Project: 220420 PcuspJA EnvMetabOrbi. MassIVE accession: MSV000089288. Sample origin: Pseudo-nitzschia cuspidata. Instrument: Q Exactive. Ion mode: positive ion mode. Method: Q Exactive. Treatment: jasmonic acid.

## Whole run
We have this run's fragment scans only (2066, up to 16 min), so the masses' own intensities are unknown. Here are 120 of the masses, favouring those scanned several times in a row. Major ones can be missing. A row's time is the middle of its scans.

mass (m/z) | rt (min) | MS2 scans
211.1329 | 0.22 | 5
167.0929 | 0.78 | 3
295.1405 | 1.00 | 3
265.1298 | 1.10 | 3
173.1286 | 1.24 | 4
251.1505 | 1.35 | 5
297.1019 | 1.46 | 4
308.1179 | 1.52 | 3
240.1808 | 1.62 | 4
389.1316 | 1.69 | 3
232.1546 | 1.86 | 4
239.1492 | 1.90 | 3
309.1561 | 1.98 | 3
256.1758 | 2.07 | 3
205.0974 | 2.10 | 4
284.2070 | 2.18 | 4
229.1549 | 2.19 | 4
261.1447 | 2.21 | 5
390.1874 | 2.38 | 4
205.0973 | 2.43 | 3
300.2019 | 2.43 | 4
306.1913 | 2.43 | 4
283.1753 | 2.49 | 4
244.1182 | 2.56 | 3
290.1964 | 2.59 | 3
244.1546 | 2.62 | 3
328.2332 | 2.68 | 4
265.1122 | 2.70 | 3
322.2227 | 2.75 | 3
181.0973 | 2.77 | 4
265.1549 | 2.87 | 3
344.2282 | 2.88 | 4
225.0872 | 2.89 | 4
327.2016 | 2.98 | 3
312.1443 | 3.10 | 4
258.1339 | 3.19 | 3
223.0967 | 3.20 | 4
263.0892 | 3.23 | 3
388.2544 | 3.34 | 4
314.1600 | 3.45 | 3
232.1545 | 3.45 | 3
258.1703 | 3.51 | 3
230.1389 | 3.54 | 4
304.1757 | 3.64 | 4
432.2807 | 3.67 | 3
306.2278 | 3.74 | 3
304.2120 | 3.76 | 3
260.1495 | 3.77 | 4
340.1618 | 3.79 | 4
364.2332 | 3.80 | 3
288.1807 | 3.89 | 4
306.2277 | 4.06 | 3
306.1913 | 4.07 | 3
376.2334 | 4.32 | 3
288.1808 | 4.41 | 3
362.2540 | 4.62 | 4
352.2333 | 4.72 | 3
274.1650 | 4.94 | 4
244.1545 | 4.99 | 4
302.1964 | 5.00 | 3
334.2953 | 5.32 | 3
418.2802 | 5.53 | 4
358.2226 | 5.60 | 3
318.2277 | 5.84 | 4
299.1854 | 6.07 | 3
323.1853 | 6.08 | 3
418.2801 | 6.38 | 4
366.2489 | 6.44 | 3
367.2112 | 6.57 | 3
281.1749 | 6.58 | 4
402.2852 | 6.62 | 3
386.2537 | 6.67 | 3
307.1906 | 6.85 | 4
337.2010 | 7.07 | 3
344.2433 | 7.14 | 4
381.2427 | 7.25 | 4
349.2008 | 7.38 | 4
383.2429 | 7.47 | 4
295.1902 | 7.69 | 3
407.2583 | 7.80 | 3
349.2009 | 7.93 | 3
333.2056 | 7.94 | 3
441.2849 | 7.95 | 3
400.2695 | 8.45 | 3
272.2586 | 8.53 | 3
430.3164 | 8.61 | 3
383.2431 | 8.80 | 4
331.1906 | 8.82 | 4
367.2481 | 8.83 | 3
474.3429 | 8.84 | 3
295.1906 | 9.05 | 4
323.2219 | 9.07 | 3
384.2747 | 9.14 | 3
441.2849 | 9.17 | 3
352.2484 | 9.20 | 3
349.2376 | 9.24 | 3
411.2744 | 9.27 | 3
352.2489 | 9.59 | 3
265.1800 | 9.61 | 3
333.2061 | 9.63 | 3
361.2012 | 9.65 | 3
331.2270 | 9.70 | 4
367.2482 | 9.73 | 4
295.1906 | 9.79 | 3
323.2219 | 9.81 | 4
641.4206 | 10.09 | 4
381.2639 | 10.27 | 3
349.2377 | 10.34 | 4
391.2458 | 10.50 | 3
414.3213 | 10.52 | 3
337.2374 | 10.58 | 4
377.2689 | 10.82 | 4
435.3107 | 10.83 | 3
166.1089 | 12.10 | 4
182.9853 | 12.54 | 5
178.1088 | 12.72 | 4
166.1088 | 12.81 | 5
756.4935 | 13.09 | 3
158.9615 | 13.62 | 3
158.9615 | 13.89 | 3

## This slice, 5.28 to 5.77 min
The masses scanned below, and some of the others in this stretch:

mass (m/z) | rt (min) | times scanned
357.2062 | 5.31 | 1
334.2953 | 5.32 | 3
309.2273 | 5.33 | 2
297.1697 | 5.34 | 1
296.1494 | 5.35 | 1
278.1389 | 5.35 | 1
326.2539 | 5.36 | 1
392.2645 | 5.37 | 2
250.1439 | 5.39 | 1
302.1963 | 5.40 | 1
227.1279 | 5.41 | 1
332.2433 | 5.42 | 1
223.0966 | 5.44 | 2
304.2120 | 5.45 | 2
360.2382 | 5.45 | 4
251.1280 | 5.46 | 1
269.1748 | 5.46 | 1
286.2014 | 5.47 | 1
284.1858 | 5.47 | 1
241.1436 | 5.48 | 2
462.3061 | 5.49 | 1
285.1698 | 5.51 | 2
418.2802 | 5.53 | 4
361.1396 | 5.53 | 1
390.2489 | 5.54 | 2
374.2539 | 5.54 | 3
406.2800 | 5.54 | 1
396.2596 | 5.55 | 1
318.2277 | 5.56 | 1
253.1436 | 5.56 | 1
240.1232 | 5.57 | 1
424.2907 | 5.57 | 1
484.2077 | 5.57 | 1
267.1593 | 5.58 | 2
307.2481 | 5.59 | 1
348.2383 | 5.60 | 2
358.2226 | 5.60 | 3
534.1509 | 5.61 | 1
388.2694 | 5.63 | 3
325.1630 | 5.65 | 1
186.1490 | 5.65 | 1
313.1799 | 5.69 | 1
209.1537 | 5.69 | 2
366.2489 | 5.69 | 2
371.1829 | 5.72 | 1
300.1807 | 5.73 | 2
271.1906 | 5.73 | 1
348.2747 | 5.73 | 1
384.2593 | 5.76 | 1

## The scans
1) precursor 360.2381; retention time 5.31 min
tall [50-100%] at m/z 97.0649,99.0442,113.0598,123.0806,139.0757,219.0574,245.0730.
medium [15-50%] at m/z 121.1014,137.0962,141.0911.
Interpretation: Ion C18H34NO6+, likely [M+NH4]+ of C18H30O6; structure open.

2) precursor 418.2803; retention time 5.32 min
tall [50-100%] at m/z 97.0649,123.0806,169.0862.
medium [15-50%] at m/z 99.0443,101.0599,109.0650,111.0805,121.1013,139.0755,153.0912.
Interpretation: Ion C21H40NO7+, likely [M+NH4]+ of C21H36O7; structure open.

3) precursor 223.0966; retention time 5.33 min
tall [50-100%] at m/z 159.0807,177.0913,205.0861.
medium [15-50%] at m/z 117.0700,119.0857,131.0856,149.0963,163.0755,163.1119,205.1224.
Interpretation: Composition C12H15O4+; not identified further.

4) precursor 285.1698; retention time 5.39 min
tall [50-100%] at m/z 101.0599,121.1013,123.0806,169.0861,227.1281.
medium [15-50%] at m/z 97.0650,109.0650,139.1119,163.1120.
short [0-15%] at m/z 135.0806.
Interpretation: Composition C15H25O5+; not identified further.

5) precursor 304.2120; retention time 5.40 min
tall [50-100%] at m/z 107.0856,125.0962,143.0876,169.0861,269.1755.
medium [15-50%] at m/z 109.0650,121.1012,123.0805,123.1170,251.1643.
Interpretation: Best ion formula, uncertain: C15H30NO5+. Another ion of the same compound would help confirm this.

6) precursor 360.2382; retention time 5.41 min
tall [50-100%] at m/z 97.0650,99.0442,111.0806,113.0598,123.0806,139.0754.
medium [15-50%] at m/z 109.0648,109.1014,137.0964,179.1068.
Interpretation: Ion C18H34NO6+, likely [M+NH4]+ of C18H30O6; structure open.

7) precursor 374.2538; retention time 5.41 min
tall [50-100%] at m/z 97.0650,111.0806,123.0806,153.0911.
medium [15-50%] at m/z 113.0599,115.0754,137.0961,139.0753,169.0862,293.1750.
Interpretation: Ion C19H36NO6+, likely [M+NH4]+ of C19H32O6; structure open.

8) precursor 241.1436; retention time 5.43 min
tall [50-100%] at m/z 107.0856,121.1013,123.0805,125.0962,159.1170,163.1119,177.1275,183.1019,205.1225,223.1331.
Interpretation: Composition C13H21O4+; not identified further.

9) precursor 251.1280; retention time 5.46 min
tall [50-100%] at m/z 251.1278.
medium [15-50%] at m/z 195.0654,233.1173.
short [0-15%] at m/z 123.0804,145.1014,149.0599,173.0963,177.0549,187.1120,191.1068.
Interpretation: Composition C14H19O4+; not identified further.

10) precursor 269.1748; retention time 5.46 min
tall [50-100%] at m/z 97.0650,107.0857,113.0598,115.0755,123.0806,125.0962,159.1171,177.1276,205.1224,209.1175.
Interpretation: Composition C15H25O4+; not identified further.

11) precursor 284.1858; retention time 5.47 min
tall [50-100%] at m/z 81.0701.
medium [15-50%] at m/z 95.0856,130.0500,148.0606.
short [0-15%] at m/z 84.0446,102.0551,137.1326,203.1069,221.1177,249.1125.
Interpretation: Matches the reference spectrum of N-geranyl-L-glutamic acid. Formula C15H26NO4, ion [M]+, structure CC(C)=CCCC(C)=CC[NH2+]C(CCC(=O)O)C(=O)O. Class: Organic acids and derivatives > Carboxylic acids and derivatives.

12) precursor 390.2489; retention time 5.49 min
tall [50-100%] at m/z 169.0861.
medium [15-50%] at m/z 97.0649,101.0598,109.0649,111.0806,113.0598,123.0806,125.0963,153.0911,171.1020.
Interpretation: Ion C19H36NO7+, likely [M+NH4]+ of C19H32O7; structure open.

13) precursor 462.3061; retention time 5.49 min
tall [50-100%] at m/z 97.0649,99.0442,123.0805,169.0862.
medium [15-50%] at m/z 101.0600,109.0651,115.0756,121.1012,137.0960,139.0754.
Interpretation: Best ion formula, uncertain: C23H44NO8+.

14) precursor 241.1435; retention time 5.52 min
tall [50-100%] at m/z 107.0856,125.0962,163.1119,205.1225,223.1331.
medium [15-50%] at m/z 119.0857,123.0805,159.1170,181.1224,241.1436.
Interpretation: Ion C13H21O4+, likely [M+H]+ of C13H20O4; structure open.

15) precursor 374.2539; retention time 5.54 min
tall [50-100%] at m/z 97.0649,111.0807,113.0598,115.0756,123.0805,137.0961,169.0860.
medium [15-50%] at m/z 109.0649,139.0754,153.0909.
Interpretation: Ion C19H36NO6+, likely [M+NH4]+ of C19H32O6; structure open.

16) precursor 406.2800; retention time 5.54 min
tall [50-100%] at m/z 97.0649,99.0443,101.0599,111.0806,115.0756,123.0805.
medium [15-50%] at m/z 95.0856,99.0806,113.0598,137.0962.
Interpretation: Best ion formula, uncertain: C20H40NO7+. Another ion of the same compound would help confirm this.

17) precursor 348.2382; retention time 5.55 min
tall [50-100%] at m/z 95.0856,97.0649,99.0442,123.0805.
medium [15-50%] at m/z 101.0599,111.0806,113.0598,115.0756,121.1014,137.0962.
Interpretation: Composition C17H34NO6+; not identified further. Another ion of the same compound would help confirm this.

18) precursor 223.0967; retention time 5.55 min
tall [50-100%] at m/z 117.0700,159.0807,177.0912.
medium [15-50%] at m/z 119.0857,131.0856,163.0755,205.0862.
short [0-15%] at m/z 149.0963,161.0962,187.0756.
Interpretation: Composition C12H15O4+; not identified further.

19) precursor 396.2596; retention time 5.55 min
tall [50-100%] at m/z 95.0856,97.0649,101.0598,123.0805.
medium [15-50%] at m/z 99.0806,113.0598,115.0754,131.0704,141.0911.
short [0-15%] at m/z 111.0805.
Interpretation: Candidate ion formulas, none certain: C18H38NO8+, score 0.77. Top candidate: [M+NH4]+ of C18H34O8. By mass alone: 141.0911 C8H13O2+, 131.0704 C6H11O3+, 101.0598 C5H9O2+, 97.0649 C6H9O+, 95.0856 C7H11+.

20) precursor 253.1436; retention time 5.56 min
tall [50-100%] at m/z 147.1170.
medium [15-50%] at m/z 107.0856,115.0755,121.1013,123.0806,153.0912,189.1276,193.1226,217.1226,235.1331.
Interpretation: Composition C14H21O4+; not identified further.

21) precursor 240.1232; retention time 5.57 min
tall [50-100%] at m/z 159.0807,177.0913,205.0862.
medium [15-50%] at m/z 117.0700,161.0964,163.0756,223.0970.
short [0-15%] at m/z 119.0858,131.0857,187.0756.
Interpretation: Ion C12H18NO4+, likely [M+NH4]+ of C12H14O4; structure open.

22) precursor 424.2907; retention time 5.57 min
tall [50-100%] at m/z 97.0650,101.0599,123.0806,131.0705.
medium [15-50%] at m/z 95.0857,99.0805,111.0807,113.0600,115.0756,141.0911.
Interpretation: Candidate ion formulas, none certain: C20H42NO8+, score 0.78. Top candidate: [M+NH4]+ of C20H38O8. By mass alone: 131.0705 C6H11O3+, 101.0599 C5H9O2+, 99.0805 C6H11O+, 97.0650 C6H9O+, 95.0857 C7H11+.

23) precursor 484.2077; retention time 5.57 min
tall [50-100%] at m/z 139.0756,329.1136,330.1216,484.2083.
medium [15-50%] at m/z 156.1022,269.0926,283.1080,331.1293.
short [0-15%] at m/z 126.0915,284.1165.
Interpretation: Candidate ion formulas, none certain: C25H30N3O7+, score 0.71. Top candidate: [M+H]+ of C25H29N3O7. By mass alone: 156.1022 C8H14NO2+, 139.0756 C8H11O2+, 126.0915 C7H12NO+.

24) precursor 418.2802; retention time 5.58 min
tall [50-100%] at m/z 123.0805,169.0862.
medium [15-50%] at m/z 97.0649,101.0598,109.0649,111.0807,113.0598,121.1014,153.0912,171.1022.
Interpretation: Ion C21H40NO7+, likely [M+NH4]+ of C21H36O7; structure open.

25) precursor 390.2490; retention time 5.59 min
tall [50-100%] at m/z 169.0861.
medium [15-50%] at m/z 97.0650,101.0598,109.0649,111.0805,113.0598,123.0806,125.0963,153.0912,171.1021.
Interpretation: Ion C19H36NO7+, likely [M+NH4]+ of C19H32O7; structure open.

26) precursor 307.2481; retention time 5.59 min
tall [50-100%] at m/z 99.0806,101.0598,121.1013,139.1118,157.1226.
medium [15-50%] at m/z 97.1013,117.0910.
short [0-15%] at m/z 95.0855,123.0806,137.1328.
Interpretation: Best ion formula, uncertain: C16H35O5+.

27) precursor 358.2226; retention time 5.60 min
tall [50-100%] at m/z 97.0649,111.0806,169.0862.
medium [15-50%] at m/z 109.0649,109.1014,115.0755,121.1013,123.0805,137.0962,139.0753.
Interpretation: Composition C18H32NO6+; not identified further.

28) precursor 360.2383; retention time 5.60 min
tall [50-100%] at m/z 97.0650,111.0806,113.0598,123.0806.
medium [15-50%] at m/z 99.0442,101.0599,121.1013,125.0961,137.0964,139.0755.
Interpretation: Ion C18H34NO6+, likely [M+NH4]+ of C18H30O6; structure open.

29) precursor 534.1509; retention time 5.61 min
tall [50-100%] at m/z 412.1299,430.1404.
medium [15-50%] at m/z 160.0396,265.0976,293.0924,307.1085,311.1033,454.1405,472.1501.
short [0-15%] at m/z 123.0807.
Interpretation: Ion C27H24N3O9+, likely [M+H]+ of C27H23N3O9; structure open.

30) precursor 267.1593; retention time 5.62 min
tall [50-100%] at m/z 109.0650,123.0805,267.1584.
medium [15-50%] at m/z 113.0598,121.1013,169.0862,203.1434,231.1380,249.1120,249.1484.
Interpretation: Composition C15H23O4+; not identified further.

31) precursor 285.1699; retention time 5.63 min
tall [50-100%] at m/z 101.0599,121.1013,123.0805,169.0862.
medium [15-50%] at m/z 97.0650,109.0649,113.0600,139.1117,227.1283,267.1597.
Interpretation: Composition C15H25O5+; not identified further.

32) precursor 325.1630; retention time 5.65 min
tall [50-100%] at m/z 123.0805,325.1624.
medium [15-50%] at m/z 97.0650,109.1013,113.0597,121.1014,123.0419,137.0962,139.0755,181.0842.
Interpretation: Ion C15H26NaO6+, likely [M+Na]+ of C15H26O6; structure open. Another ion of the same compound would help confirm this.

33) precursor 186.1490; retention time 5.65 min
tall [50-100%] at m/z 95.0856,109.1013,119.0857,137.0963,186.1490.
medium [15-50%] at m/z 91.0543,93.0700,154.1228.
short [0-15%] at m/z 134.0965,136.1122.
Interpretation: Composition C10H20NO2+; not identified further.

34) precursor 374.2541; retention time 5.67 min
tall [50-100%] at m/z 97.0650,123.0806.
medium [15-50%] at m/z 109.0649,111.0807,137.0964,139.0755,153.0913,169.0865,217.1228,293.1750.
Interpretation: Ion C19H36NO6+, likely [M+NH4]+ of C19H32O6; structure open.

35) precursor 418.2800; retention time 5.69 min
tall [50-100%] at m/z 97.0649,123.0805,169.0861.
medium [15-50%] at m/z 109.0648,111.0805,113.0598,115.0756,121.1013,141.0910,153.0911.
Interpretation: Ion C21H40NO7+, likely [M+NH4]+ of C21H36O7; structure open.

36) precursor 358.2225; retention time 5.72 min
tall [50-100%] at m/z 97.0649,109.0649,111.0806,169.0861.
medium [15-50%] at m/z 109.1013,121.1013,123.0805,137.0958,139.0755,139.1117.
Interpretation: Composition C18H32NO6+; not identified further.

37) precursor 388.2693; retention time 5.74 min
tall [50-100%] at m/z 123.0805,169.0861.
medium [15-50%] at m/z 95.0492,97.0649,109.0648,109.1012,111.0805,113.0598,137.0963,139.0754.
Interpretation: Ion C20H38NO6+, likely [M+NH4]+ of C20H34O6; structure open. A better scan would help confirm this.

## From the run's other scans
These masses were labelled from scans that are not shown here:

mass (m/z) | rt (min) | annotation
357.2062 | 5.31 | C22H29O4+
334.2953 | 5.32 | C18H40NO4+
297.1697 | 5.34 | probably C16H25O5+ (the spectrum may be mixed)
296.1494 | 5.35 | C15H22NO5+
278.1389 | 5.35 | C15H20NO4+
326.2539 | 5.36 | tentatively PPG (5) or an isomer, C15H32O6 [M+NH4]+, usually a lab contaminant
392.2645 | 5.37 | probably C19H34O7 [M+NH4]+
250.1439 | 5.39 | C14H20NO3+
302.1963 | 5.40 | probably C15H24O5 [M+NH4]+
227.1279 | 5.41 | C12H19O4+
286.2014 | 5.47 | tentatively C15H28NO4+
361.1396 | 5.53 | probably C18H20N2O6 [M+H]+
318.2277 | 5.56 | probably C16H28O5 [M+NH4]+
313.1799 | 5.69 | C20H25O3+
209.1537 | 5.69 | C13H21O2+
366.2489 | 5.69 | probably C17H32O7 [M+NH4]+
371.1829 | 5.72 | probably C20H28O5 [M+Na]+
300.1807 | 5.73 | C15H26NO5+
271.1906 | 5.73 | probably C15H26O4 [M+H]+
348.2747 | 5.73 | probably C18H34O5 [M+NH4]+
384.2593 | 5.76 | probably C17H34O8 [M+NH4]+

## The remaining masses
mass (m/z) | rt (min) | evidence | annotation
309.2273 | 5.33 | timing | probably [M+H]+ of the molecule that gives 326.2539 (tentatively PPG (5) or an isomer), usually a lab contaminant
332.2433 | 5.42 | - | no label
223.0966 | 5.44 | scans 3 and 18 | C12H15O4+
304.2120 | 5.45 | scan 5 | tentatively C15H30NO5+
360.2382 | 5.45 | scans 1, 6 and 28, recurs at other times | probably C18H30O6 [M+NH4]+ (perhaps background, or a peak's tail)
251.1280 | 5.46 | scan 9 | C14H19O4+
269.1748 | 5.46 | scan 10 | C15H25O4+
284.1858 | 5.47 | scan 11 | putatively N-geranyl-L-glutamic acid, C15H26NO4 [M]+
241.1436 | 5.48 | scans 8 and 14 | probably C13H20O4 [M+H]+
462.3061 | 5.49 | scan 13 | tentatively C23H44NO8+
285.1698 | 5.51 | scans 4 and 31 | C15H25O5+
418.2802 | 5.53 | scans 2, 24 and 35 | probably C21H36O7 [M+NH4]+
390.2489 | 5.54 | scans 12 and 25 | probably C19H32O7 [M+NH4]+
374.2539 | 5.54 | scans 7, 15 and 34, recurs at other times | probably C19H32O6 [M+NH4]+ (perhaps background, or a peak's tail)
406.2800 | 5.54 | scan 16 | tentatively C20H40NO7+
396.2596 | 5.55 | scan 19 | no label
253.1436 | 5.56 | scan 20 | C14H21O4+
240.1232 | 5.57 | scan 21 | probably C12H14O4 [M+NH4]+
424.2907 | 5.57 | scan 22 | no label
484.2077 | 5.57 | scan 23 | no label
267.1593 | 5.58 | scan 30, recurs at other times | C15H23O4+ (perhaps background, or a peak's tail)
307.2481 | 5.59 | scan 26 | tentatively C16H35O5+
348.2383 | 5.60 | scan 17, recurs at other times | probably C17H34NO6+ (perhaps background, or a peak's tail)
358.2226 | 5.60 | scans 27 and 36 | C18H32NO6+
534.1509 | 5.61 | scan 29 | probably C27H23N3O9 [M+H]+
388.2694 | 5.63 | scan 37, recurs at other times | probably C20H34O6 [M+NH4]+ (perhaps background, or a peak's tail)
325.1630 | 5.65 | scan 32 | probably C15H26O6 [M+Na]+
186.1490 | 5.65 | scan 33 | C10H20NO2+

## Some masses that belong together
- At 5.36 min, 2 masses probably come from one molecule, tentatively PPG (5) or an isomer (C15H32O6), usually a lab contaminant: 326.2539 [M+NH4]+ and 309.2273 [M+H]+.